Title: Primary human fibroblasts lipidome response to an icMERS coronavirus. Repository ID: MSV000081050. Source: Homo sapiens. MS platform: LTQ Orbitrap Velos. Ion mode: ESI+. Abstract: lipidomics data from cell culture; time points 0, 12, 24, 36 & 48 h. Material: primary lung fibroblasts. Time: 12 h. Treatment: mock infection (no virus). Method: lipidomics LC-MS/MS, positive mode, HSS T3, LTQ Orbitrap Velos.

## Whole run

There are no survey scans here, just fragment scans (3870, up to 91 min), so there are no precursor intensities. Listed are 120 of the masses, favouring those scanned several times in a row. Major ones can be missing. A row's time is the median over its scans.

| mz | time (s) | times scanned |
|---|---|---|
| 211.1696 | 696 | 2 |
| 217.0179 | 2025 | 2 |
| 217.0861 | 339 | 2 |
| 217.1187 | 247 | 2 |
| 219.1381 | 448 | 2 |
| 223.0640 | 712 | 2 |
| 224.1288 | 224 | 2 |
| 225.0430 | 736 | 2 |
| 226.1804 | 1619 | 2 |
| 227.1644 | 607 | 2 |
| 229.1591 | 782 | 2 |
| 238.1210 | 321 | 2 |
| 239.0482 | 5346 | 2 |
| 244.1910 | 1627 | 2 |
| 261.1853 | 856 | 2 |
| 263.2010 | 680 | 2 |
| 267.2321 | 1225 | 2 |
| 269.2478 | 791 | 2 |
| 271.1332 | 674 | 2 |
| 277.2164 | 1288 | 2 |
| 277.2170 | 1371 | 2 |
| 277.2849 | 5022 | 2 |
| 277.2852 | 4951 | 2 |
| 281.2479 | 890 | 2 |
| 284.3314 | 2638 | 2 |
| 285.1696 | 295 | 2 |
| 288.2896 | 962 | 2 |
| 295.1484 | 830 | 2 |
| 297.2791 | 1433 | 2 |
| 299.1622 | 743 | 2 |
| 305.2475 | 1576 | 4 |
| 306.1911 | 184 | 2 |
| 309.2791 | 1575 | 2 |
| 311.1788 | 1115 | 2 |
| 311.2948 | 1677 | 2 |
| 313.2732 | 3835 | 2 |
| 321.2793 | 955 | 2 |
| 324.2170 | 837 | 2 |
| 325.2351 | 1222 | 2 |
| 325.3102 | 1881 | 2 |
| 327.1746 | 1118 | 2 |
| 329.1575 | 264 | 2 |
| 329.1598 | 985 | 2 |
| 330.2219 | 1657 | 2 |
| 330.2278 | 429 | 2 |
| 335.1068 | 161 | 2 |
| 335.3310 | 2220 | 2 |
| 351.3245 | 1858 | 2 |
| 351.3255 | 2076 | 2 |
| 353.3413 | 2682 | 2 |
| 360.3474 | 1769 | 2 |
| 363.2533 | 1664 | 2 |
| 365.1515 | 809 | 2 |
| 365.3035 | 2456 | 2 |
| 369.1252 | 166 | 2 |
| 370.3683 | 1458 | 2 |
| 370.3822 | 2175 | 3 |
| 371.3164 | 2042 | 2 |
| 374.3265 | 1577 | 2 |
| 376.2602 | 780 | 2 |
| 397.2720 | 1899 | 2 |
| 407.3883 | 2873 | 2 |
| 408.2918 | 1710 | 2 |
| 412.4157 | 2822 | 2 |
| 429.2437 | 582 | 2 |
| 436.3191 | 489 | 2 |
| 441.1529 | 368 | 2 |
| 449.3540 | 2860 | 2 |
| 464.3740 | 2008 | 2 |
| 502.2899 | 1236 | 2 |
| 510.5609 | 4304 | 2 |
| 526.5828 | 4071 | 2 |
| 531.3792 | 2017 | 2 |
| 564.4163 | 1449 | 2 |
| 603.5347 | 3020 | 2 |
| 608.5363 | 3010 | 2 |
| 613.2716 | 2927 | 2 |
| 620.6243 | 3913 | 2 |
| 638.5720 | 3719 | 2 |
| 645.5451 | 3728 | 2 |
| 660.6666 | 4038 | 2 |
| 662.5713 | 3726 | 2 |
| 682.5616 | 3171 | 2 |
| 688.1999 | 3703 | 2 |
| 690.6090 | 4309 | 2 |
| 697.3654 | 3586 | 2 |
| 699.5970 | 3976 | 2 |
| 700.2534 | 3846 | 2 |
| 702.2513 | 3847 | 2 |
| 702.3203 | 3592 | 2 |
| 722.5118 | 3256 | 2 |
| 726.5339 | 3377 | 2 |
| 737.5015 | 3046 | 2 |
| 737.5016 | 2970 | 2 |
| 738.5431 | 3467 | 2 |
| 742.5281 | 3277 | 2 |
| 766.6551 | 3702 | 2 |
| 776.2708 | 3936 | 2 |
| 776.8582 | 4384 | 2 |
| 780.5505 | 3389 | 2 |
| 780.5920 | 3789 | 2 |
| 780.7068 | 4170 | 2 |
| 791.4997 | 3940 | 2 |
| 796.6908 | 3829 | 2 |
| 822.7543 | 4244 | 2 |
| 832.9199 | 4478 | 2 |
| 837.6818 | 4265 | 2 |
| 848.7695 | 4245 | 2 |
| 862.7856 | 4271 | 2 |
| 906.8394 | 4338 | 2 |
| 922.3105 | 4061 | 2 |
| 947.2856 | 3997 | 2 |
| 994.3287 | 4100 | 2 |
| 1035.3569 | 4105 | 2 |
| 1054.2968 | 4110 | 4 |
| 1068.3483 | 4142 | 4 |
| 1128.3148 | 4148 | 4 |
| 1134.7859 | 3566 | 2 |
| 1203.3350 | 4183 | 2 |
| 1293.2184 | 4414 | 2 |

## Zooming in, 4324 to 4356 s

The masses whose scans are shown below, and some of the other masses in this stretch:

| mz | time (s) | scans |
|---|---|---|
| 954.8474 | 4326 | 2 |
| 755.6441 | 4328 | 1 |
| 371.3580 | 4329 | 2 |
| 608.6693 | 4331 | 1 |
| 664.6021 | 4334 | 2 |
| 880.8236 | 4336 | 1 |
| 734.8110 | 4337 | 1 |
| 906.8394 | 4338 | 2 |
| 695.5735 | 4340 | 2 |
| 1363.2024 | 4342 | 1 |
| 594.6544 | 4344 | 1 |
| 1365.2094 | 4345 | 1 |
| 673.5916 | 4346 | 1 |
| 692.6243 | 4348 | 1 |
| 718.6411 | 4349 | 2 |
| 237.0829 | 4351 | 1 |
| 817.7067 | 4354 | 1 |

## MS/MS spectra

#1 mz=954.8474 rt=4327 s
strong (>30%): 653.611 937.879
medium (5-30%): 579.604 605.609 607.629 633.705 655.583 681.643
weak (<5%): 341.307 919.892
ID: Tentative composition C61H112NO6+. This scan alone may not settle the call.

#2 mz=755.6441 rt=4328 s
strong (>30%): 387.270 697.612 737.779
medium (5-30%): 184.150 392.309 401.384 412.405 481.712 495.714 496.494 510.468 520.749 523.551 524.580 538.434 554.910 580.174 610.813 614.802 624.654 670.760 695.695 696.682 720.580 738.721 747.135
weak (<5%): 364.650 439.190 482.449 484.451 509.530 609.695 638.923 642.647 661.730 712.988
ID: Tentative composition C44H88N2O5P+. This scan alone may not settle the call.

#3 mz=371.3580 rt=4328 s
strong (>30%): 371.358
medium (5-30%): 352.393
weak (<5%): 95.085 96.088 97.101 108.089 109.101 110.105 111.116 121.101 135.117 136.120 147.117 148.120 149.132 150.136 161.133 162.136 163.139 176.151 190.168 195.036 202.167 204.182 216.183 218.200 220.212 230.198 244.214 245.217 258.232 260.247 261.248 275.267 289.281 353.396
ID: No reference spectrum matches. No confident formula. By mass alone: 161.133 C12H17+, 149.132 C11H17+, 147.117 C11H15+, 135.117 C10H15+, 121.101 C9H13+, 111.116 C8H15+, 109.101 C8H13+, 97.101 C7H13+, 95.085 C7H11+.

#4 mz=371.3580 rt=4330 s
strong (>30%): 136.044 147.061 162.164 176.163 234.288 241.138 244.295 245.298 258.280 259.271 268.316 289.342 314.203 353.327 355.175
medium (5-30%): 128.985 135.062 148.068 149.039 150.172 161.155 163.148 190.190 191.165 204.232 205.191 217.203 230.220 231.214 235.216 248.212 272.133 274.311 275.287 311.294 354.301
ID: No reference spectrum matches. No confident formula. By mass alone: 163.148 C12H19+.

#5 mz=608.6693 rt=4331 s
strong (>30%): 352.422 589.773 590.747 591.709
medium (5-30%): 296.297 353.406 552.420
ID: Reads as inorganic or metal-containing ion. Confidence 0.80.

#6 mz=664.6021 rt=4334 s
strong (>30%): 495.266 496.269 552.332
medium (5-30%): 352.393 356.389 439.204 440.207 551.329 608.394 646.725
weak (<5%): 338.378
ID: Tentative composition C45H78NO2+. This scan alone may not settle the call.

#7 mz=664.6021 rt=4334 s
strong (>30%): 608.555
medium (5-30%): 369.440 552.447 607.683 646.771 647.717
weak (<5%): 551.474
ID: Probably CE 18:3, C45H74O2, as [M+NH4]+. This scan alone may not settle the call. Confidence 0.79.
Peak assignments:
608.555 C42H72O2+•

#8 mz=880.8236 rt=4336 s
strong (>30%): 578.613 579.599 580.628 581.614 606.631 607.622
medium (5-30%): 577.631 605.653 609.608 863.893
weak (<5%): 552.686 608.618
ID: Tentative composition C55H108NO6+. The selected precursor is its M+2 isotope peak.

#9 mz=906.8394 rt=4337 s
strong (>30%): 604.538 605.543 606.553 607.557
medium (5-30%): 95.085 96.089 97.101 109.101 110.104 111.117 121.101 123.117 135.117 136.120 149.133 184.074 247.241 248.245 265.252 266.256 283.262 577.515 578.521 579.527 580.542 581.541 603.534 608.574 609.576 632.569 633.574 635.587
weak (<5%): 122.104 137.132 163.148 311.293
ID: Tentative composition C57H110NO6+. The selected precursor is its M+2 isotope peak.

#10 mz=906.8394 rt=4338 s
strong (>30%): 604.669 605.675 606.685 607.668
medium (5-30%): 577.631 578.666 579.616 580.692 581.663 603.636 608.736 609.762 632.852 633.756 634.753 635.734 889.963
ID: Tentative composition C57H110NO6+. The selected precursor is its M+2 isotope peak.

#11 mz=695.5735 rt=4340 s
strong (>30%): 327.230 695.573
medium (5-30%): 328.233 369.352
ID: Probably CE 20:4, C47H76O2, as [M+Na]+. Confidence 0.79.
Peak assignments:
327.230 C20H32NaO2+
369.352 C27H45+
695.573 C47H76NaO2+ (precursor)

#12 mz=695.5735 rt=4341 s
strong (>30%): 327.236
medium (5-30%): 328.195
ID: Composition C47H76NaO2+; not identified further. This scan alone may not settle the call. Much of the strong signal is not assigned to this ion.

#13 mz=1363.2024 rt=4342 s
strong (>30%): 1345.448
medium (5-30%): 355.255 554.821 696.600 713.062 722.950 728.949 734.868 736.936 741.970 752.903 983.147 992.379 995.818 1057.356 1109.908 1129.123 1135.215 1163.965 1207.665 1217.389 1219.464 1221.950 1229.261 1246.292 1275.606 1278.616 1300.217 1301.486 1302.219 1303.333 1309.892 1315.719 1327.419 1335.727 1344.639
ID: Composition C94H156NO4+; not identified further. Another ion of the same compound would help confirm this.

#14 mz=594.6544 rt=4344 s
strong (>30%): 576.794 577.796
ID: Tentative composition C40H84NO+. This scan alone may not settle the call.

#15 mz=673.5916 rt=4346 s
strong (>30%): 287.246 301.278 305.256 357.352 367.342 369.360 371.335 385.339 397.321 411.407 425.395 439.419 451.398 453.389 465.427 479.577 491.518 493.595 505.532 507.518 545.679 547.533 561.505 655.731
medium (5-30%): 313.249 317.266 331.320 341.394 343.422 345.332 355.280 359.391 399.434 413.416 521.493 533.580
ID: Tentative composition C47H77O2+. Another ion of the same compound would help confirm this. Much of the strong signal is not assigned to this ion.

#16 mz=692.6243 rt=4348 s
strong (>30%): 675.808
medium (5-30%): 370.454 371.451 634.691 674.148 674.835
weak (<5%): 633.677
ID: Reads as inorganic or metal-containing ion. Confidence 0.65.

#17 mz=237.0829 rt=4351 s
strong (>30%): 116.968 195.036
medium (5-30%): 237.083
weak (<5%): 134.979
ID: Reads as inorganic or metal-containing ion. Confidence 0.93.

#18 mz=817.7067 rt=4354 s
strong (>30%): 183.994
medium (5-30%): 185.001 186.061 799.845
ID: Tentative composition C47H96N2O6P+. The selected precursor is its M+2 isotope peak.

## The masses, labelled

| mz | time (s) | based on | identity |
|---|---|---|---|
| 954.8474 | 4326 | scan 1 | tentatively C61H112NO6+ |
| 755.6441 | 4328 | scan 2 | tentatively C44H88N2O5P+ |
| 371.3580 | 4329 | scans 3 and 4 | unlabelled |
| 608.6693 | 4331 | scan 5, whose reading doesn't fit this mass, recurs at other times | unlabelled (perhaps background, or a peak's tail) |
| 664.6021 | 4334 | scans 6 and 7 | likely CE 18:3, C45H74O2 [M+NH4]+ |
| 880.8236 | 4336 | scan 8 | perhaps an isotope peak of C55H108NO6+ |
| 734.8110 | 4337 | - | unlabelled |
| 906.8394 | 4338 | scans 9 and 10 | perhaps an isotope peak of C57H110NO6+ |
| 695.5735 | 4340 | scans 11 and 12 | likely CE 20:4, C47H76O2 [M+Na]+ |
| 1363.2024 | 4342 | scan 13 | probably C94H156NO4+ |
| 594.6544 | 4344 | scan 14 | tentatively C40H84NO+ |
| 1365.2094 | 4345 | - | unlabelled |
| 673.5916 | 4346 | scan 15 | tentatively C47H77O2+ (the spectrum may be mixed) |
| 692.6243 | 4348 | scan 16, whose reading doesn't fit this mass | unlabelled |
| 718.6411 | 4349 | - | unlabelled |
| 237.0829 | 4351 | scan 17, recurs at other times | probably an inorganic or metal-containing ion (perhaps background, or a peak's tail) |
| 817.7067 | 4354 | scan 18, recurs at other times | perhaps an isotope peak of C47H96N2O6P+ (perhaps background, or a peak's tail) |